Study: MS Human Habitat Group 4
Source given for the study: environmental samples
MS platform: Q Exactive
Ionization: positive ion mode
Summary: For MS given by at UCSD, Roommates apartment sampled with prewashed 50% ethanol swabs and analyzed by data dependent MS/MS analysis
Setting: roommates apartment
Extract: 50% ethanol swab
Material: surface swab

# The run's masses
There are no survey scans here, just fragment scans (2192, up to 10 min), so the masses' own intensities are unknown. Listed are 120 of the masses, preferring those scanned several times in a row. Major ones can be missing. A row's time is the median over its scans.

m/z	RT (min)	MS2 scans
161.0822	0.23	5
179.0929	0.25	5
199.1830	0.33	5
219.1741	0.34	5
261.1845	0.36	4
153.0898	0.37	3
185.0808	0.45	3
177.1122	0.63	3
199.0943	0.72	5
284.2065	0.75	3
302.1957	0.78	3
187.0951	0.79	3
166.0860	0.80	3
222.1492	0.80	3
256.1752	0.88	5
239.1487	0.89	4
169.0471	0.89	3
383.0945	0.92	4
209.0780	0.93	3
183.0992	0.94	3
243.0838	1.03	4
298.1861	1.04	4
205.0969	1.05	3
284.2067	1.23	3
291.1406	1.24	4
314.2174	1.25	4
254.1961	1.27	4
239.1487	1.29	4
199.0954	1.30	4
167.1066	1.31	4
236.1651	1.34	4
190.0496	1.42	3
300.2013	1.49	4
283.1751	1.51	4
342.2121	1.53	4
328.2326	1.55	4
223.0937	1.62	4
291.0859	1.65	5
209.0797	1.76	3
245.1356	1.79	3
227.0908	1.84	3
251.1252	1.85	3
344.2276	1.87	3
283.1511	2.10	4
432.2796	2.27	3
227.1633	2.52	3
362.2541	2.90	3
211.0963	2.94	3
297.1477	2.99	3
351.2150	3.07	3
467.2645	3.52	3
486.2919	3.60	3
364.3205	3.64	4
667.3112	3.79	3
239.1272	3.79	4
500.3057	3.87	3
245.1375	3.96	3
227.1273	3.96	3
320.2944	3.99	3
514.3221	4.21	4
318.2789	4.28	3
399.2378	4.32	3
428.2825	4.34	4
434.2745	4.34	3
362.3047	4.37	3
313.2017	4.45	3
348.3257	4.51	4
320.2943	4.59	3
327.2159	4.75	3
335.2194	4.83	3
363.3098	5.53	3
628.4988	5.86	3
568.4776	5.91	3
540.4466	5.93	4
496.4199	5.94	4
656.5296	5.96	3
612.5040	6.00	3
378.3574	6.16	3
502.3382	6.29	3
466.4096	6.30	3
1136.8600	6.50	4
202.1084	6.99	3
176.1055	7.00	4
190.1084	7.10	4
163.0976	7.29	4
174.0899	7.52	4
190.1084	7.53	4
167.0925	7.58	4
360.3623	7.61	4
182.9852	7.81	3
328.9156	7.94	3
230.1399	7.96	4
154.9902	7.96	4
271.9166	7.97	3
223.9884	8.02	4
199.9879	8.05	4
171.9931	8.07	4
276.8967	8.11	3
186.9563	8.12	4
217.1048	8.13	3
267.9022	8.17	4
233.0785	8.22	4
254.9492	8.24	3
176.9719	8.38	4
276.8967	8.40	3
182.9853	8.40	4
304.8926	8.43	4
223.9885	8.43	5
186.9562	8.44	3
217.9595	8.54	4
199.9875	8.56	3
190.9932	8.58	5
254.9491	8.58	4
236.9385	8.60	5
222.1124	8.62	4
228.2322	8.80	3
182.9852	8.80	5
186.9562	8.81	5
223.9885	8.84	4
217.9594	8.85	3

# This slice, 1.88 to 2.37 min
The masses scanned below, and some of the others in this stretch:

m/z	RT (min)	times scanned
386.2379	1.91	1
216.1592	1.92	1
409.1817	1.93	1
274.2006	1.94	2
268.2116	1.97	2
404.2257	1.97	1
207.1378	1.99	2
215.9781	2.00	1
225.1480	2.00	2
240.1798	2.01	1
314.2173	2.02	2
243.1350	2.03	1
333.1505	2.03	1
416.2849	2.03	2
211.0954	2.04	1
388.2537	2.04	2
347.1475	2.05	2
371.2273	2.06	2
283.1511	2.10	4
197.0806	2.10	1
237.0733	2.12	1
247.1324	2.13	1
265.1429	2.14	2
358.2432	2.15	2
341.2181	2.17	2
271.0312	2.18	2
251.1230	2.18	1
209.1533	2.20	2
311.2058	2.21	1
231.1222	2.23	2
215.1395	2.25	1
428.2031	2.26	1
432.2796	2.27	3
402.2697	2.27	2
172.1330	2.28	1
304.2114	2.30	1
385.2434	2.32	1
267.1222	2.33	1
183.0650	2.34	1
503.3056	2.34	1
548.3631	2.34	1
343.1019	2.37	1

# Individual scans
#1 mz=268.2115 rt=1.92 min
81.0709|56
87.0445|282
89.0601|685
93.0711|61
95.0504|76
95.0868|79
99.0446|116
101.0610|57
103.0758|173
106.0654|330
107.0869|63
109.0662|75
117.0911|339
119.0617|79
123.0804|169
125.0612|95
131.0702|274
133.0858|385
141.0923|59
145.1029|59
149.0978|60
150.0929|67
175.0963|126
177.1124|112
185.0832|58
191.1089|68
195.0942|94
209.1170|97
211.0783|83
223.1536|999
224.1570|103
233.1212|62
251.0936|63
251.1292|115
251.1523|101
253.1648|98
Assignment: Composition C12H30NO5+; not identified further. (p = 0.96). Class: Organooxygen compounds.
Fragment ions: 223.1536 C10H23O5+ (loss of C2H7N); 131.0702 C6H11O3+; 123.0804 C8H11O+; 117.0911 C6H13O2+; 103.0758 C5H11O2+; 99.0446 C5H7O2+; 89.0601 C4H9O2+; 87.0445 C4H7O2+; 81.0709 C6H9+

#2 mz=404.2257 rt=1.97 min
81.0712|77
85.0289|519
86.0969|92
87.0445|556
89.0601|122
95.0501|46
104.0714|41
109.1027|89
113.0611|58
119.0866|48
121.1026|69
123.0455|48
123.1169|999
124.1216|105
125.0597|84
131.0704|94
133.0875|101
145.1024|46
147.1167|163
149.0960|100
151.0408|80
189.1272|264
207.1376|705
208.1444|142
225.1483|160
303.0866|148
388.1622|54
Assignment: C19H34NO8+; most likely C19H30O8 as [M+NH4]+. No structure assigned. (p = 0.95).
Possible structures for C19H30O8 [M+NH4]+ (probability): CC(=O)C=C(O)C1=C(C)CC(OC2OC(CO)C(O)C(O)C2O)CC1(C)C 23%; CC(=O)C=CC12OC1(C)CC(OC1OC(CO)C(O)C(O)C1O)CC2(C)C 8%; Sonchuionoside C, CC(=O)C=CC1=C(C)C(O)C(OC2OC(CO)C(O)C(O)C2O)CC1(C)C 6%; Citroside A, CC(=O)C=C=C1C(C)(C)CC(O)CC1(C)OC1OC(CO)C(O)C(O)C1O 4%; other 59%
Fragment ions: 225.1483 C13H21O3+ (loss of C6H13NO5); 207.1376 C13H19O2+ (loss of C6H15NO6); 189.1272 C13H17O+; 149.0960 C10H13O+; 147.1167 C11H15+; 131.0704 C6H11O3+; 125.0597 C7H9O2+; 123.1169 C9H15+; 119.0866 C9H11+; 95.0501 C6H7O+; 89.0601 C4H9O2+; 87.0445 C4H7O2+; 85.0289 C4H5O2+

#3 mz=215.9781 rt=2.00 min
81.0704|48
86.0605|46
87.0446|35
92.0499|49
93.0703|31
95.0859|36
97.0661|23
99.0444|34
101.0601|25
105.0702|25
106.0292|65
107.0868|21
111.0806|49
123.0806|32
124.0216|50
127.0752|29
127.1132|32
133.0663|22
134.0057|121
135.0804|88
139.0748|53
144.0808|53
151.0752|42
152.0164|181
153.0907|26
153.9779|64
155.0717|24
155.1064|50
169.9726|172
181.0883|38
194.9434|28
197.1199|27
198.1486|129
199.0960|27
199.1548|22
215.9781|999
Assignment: [M+H]+ of C7H5NO3S2; probably 2-Benzothiazolesulfonic acid, O=S(=O)(O)c1nc2ccccc2s1 or a near isomer.

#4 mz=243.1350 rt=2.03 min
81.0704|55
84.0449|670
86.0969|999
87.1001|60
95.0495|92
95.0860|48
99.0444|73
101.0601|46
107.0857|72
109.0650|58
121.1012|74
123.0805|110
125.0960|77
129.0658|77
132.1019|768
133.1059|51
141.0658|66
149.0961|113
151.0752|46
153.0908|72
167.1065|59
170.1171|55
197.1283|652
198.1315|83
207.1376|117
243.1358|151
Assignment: C11H19N2O4+; most likely C11H18N2O4 as [M+H]+. No structure assigned. (p = 0.93). Class: Carboxylic acids and derivatives.
Possible structures for C11H18N2O4 [M+H]+ (probability): Pyroglutamylleucine, CC(C)CC(NC(=O)C1CCC(=O)N1)C(=O)O 13%; CC(C)CC1NC(=O)C(CCC(=O)O)NC1=O 3%; other 84%
Fragment ions: 243.1358 precursor; 197.1283 C10H17N2O2+ (loss of CH2O2); 170.1171 C9H16NO2+ (loss of C2H3NO2); 167.1065 C10H15O2+ (loss of CH4N2O2); 153.0908 C9H13O2+ (loss of C2H6N2O2); 151.0752 C9H11O2+ (loss of C2H8N2O2); 149.0961 C10H13O+ (loss of CH6N2O3); 141.0658 C6H9N2O2+ (loss of C5H10O2); 132.1019 C6H14NO2+ (loss of C5H5NO2); 129.0658 C5H9N2O2+ (loss of C6H10O2); 125.0960 C8H13O+ (loss of C3H6N2O3); 123.0805 C8H11O+ (loss of C3H8N2O3); 121.1012 C9H13+ (loss of C2H6N2O4); 109.0650 C7H9O+ (loss of C4H10N2O3); 107.0857 C8H11+ (loss of C3H8N2O4); 101.0601 C5H9O2+ (loss of C6H10N2O2); 99.0444 C5H7O2+ (loss of C6H12N2O2); 95.0860 C7H11+ (loss of C4H8N2O4); 95.0495 C6H7O+ (loss of C5H12N2O3); 86.0969 C5H12N+ (loss of C6H7NO4); 84.0449 C4H6NO+ (loss of C7H13NO3); 81.0704 C6H9+ (loss of C5H10N2O4)

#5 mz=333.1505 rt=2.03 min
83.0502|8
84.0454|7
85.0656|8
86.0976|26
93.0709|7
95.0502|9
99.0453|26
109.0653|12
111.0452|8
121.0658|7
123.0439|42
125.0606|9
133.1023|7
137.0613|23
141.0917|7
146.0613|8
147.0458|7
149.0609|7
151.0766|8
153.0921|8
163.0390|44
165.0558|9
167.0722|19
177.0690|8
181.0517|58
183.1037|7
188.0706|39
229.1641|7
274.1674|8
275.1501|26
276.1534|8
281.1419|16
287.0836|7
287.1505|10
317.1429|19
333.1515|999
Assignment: By mass alone: 141.0917 C8H13O2+, 123.0439 C7H7O2+, 109.0653 C7H9O+. Formula: undetermined. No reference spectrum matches.

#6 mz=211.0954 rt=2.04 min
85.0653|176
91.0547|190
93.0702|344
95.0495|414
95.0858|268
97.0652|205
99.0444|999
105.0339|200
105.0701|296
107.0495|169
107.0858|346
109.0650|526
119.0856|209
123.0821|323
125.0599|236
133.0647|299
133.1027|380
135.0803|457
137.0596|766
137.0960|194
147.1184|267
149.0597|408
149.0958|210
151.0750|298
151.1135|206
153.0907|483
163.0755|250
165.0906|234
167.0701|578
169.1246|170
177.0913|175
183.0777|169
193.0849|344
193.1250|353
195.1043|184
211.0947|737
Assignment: Mass differences fit H2O to 193.0849, CH2O2 to 165.0906, C2H4O2 to 151.0750, C2H2O3 to 137.0960. By mass alone: 137.0960 C9H13O+, 135.0803 C9H11O+, 125.0599 C7H9O2+, 119.0856 C9H11+, 109.0650 C7H9O+, 107.0858 C8H11+, 107.0495 C7H7O+, 105.0701 C8H9+, 99.0444 C5H7O2+, 97.0652 C6H9O+, 95.0858 C7H11+, 95.0495 C6H7O+, 93.0702 C7H9+, 91.0547 C7H7+, 85.0653 C5H9O+. Commonly read as 91.0547 (benzyl or tropylium), though other structures fit. Formula: undetermined. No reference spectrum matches.

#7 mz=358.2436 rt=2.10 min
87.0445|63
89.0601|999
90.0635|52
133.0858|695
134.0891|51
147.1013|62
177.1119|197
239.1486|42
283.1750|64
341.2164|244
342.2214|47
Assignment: C15H36NO8+; most likely C15H32O8 as [M+NH4]+. No structure assigned. (p = 0.98). Class: Organooxygen compounds.
Fragment ions: 341.2164 C15H33O8+ (loss of NH3); 283.1750 C12H27O7+ (loss of C3H9NO); 239.1486 C10H23O6+ (loss of C5H13NO2); 177.1119 C8H17O4+; 147.1013 C7H15O3+; 89.0601 C4H9O2+; 87.0445 C4H7O2+

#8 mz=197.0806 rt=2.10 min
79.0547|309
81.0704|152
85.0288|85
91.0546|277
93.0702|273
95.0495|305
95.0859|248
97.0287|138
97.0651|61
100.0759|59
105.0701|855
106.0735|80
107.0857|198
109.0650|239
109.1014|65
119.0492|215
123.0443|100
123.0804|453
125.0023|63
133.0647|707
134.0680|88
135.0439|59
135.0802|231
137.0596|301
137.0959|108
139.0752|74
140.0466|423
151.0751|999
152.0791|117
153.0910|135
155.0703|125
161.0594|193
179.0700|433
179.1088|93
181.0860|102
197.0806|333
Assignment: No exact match. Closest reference: Hydroxyphenyllactic acid, O=C(O)C(O)Cc1ccc(O)cc1 ([M+H]+ 183.0652), shifted by +14.0157 (+CH2). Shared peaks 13, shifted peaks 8. Ion C10H13O4+, neutral C10H12O4. The scaffold is a hypothesis.
Fragment ions: 197.0806 precursor; 179.0700 C10H11O3+ (loss of H2O); 161.0594 C10H9O2+ (loss of 2 H2O); 151.0751 C9H11O2+ (loss of CH2O2); 137.0596 C8H9O2+ (loss of C2H4O2); 133.0647 C9H9O+ (loss of CH2O2 + H2O); 123.0804 C8H11O+ (loss of C2H2O3); 123.0443 C7H7O2+ (loss of C3H6O2); 119.0492 C8H7O+ (loss of C2H6O3); 109.1014 C8H13+ (loss of C2O4); 109.0650 C7H9O+ (loss of C3H4O3); 107.0857 C8H11+ (loss of C2H2O4); 105.0701 C8H9+ (loss of C2H4O4); 97.0651 C6H9O+ (loss of C4H4O3); 95.0859 C7H11+ (loss of C3H2O4); 95.0495 C6H7O+ (loss of C4H6O3); 93.0702 C7H9+ (loss of C3H4O4); 91.0546 C7H7+ (loss of C3H6O4); 85.0288 C4H5O2+ (loss of C6H8O2); 81.0704 C6H9+ (loss of C4H4O4); 79.0547 C6H7+ (loss of C4H6O4)

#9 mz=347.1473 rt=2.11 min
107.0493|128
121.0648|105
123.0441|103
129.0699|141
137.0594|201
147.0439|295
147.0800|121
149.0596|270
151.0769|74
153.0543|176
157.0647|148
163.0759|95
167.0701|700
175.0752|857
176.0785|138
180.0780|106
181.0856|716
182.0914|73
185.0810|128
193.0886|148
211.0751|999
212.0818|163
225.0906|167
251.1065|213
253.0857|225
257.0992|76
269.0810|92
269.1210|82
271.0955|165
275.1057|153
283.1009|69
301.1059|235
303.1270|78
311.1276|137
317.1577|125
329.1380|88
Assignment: C19H23O6+; most likely C19H22O6 as [M+H]+. No structure assigned. (p = 0.91).
Fragment ions: 329.1380 C19H21O5+ (loss of H2O); 311.1276 C19H19O4+ (loss of 2 H2O); 269.0810 C16H13O4+; 253.0857 C16H13O3+; 251.1065 C17H15O2+; 225.0906 C15H13O2+ (loss of C4H10O4); 211.0751 C14H11O2+ (loss of C5H12O4); 185.0810 C9H13O4+ (loss of C10H10O2); 181.0856 C10H13O3+ (loss of C9H10O3); 180.0780 C10H12O3+•; 175.0752 C11H11O2+ (loss of C8H12O4); 167.0701 C9H11O3+ (loss of C10H12O3); 163.0759 C10H11O2+ (loss of C9H12O4); 157.0647 C11H9O+ (loss of C8H14O5); 153.0543 C8H9O3+ (loss of C11H14O3); 149.0596 C9H9O2+ (loss of C10H14O4); 147.0800 C10H11O+; 147.0439 C9H7O2+; 137.0594 C8H9O2+; 129.0699 C10H9+; 123.0441 C7H7O2+; 121.0648 C8H9O+; 107.0493 C7H7O+

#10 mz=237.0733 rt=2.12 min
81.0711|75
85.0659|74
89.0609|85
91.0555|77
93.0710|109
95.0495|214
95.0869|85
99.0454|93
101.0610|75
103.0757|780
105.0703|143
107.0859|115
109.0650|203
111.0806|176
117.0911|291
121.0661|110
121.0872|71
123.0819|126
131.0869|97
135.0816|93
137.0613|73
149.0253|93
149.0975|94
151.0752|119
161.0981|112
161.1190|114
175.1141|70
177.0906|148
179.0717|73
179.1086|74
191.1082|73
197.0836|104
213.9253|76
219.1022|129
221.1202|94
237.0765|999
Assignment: By mass alone: 117.0911 C6H13O2+, 111.0806 C7H11O+, 109.0650 C7H9O+, 107.0859 C8H11+, 105.0703 C8H9+, 103.0757 C5H11O2+, 95.0495 C6H7O+. Formula: undetermined. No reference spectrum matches.

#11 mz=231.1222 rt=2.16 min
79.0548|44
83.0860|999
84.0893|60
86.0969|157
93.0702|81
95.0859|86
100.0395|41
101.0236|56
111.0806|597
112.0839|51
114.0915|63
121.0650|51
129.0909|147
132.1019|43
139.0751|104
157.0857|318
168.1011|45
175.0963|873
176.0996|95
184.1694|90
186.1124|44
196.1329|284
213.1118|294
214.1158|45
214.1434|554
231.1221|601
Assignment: Level 4: C11H18O5 | [M+H]+.
Fragment ions: 231.1221 precursor; 213.1118 C11H17O4+ (loss of H2O); 175.0963 C8H15O4+ (loss of C3H4O); 157.0857 C8H13O3+ (loss of C3H6O2); 139.0751 C8H11O2+ (loss of C3H8O3); 129.0909 C7H13O2+ (loss of C4H6O3); 121.0650 C8H9O+; 111.0806 C7H11O+ (loss of C4H8O4); 101.0236 C4H5O3+ (loss of C7H14O2); 95.0859 C7H11+ (loss of C4H8O5); 93.0702 C7H9+ (loss of C4H10O5); 83.0860 C6H11+ (loss of C5H8O5); 79.0548 C6H7+ (loss of C5H12O5)

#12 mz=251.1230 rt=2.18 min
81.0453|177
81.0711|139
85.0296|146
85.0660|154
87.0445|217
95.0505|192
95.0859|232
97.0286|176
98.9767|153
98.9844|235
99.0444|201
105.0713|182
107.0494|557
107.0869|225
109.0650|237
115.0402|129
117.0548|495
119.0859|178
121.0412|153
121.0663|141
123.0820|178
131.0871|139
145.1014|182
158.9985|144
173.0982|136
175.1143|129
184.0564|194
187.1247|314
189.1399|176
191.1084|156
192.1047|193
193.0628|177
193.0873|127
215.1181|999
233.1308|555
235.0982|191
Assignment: By mass alone: 145.1014 C11H13+, 119.0859 C9H11+, 117.0548 C5H9O3+, 109.0650 C7H9O+, 107.0494 C7H7O+, 99.0444 C5H7O2+, 95.0859 C7H11+, 87.0445 C4H7O2+, 81.0453 C4H5N2+. Formula: undetermined. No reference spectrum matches.

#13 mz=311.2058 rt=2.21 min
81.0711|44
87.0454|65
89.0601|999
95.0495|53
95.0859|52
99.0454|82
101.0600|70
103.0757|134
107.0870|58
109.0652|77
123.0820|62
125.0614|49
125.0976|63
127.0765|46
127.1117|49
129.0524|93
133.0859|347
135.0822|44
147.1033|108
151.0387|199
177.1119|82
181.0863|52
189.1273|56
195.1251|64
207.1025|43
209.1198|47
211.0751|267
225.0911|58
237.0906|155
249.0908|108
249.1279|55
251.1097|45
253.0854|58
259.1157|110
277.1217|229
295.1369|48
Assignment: C14H31O7+; most likely C14H30O7 as [M+H]+. No structure assigned. A better scan would help confirm this. (p = 0.92).
Fragment ions: 177.1119 C8H17O4+ (loss of C6H14O3); 127.1117 C8H15O+; 109.0652 C7H9O+; 103.0757 C5H11O2+; 101.0600 C5H9O2+; 95.0859 C7H11+; 95.0495 C6H7O+; 89.0601 C4H9O2+

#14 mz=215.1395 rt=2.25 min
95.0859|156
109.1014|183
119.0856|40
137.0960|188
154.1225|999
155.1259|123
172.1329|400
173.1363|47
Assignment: C10H19N2O3+; most likely C10H18N2O3 as [M+H]+. No structure assigned. (p = 0.95).
Possible structures for C10H18N2O3 [M+H]+ (probability): Dethiobiotin, CC1NC(=O)NC1CCCCCC(=O)O 39%; 2-[1-[(carbamoylamino)methyl]cyclohexyl]acetic acid, NC(=O)NCC1(CC(=O)O)CCCCC1 4%; other 57%
Fragment ions: 172.1329 C9H18NO2+ (loss of HNCO); 154.1225 C9H16NO+ (loss of CH3NO2); 137.0960 C9H13O+ (loss of CH6N2O2); 119.0856 C9H11+; 109.1014 C8H13+ (loss of C2H6N2O3); 95.0859 C7H11+ (loss of C3H8N2O3)

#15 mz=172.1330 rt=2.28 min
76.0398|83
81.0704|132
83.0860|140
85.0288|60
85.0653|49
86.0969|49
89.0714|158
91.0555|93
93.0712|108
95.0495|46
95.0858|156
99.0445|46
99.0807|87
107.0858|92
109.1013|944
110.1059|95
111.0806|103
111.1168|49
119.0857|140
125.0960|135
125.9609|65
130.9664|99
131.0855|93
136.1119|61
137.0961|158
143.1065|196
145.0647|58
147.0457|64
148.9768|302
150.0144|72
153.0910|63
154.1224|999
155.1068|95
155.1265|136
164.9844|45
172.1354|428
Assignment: C9H18NO2+; most likely C9H17NO2 as [M+H]+. No structure assigned. (p = 0.77).
Fragment ions: 172.1354 precursor; 155.1068 C9H15O2+ (loss of NH3); 154.1224 C9H16NO+ (loss of H2O); 143.1065 C8H15O2+ (loss of CH3N); 137.0961 C9H13O+ (loss of H2O + NH3); 136.1119 C9H14N+ (loss of 2 H2O); 125.0960 C8H13O+ (loss of CH5NO); 119.0857 C9H11+ (loss of 2 H2O + NH3); 111.1168 C8H15+ (loss of CH3NO2); 111.0806 C7H11O+ (loss of C2H7NO); 109.1013 C8H13+ (loss of CH5NO2); 107.0858 C8H11+; 99.0807 C6H11O+ (loss of C3H7NO); 99.0445 C5H7O2+ (loss of C4H11N); 95.0858 C7H11+ (loss of C2H7NO2); 95.0495 C6H7O+; 86.0969 C5H12N+ (loss of C4H6O2); 85.0653 C5H9O+ (loss of C4H9NO); 85.0288 C4H5O2+ (loss of C5H13N); 83.0860 C6H11+ (loss of C3H7NO2); 81.0704 C6H9+ (loss of C3H9NO2); 76.0398 C2H6NO2+ (loss of C7H12)

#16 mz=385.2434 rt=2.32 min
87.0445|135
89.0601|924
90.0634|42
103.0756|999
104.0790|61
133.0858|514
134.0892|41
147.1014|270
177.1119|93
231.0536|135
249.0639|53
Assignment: Composition C17H37O9+; not identified further. (p = 1.00).
Fragment ions: 177.1119 C8H17O4+; 147.1014 C7H15O3+; 103.0756 C5H11O2+; 89.0601 C4H9O2+; 87.0445 C4H7O2+

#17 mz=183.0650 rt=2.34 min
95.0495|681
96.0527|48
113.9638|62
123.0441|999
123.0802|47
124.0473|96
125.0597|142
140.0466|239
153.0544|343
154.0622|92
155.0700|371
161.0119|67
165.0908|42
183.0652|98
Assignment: C9H11O4+; most likely C9H10O4 as [M+H]+. No structure assigned. (p = 0.98).
Possible structures for C9H10O4 [M+H]+ (probability): Syringaldehyde, COc1cc(C=O)cc(OC)c1O 29%; 5-hydroxy-2,4-dimethoxybenzaldehyde, COc1cc(OC)c(C=O)cc1O 3%; 4-hydroxy-2,5-dimethoxybenzaldehyde, COc1cc(C=O)c(OC)cc1O 3%; other 65%
Fragment ions: 183.0652 precursor; 155.0700 C8H11O3+ (loss of CO); 153.0544 C8H9O3+ (loss of CH2O); 140.0466 C7H8O3+•; 125.0597 C7H9O2+ (loss of C2H2O2); 123.0441 C7H7O2+ (loss of C2H4O2); 95.0495 C6H7O+ (loss of C3H4O3)

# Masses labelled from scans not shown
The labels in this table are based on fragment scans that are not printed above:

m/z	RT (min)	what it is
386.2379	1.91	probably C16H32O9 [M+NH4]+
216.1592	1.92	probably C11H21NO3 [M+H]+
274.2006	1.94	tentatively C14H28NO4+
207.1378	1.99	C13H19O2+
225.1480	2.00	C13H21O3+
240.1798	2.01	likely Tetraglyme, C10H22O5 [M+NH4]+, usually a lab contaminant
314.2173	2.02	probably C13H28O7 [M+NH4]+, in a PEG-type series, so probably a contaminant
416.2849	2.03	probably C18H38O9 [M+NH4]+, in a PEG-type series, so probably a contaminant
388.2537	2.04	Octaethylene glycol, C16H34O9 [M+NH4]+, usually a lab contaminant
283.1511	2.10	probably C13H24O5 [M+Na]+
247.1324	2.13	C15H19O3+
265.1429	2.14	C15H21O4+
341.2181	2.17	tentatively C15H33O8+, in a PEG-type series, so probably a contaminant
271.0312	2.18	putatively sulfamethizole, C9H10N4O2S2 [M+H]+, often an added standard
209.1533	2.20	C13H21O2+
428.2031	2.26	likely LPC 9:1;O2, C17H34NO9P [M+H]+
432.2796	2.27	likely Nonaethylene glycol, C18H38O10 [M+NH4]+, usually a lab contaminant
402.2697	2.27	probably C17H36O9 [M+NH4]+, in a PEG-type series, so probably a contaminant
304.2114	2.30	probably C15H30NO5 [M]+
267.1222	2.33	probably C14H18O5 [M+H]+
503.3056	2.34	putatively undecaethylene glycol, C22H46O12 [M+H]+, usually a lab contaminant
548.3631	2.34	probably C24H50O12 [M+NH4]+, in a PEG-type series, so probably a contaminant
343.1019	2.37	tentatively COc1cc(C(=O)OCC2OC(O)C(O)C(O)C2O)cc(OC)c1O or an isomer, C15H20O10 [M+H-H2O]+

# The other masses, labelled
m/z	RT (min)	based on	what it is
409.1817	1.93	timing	probably [M+Na]+ of the molecule that gives 404.2257 (C19H30O8)
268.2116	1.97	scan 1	C12H30NO5+
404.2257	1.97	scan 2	probably C19H30O8 [M+NH4]+
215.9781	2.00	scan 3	likely 2-Benzothiazolesulfonic acid or an isomer, C7H5NO3S2 [M+H]+, usually a lab contaminant
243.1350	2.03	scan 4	probably C11H18N2O4 [M+H]+
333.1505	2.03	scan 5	unassigned
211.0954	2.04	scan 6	unassigned
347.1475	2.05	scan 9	probably C19H22O6 [M+H]+
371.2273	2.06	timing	probably [M+H]+ of the molecule that gives 388.2537 (Octaethylene glycol), usually a lab contaminant
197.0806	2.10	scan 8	probably C10H12O4 [M+H]+
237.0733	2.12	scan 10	unassigned
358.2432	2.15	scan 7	probably C15H32O8 [M+NH4]+, in a PEG-type series, so probably a contaminant
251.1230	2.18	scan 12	unassigned
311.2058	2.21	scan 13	probably C14H30O7 [M+H]+
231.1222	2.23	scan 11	probably C11H18O5 [M+H]+
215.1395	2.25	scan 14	probably C10H18N2O3 [M+H]+
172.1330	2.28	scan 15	probably C9H17NO2 [M+H]+
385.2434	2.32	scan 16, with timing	probably [M+H]+ of the molecule that gives 402.2697 (C17H36O9), in a PEG-type series, so probably a contaminant
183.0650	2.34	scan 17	probably C9H10O4 [M+H]+

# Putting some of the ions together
- At 1.97 min, 2 masses probably come from one molecule, C19H30O8: 404.2257 [M+NH4]+ and 409.1817 [M+Na]+.
- At 2.04 min, 2 masses probably come from one molecule, Octaethylene glycol (C16H34O9), usually a lab contaminant: 388.2537 [M+NH4]+ and 371.2273 [M+H]+.
- At 2.27 min, 2 masses probably come from one molecule, C17H36O9, in a PEG-type series, so probably a contaminant: 402.2697 [M+NH4]+ and 385.2434 [M+H]+.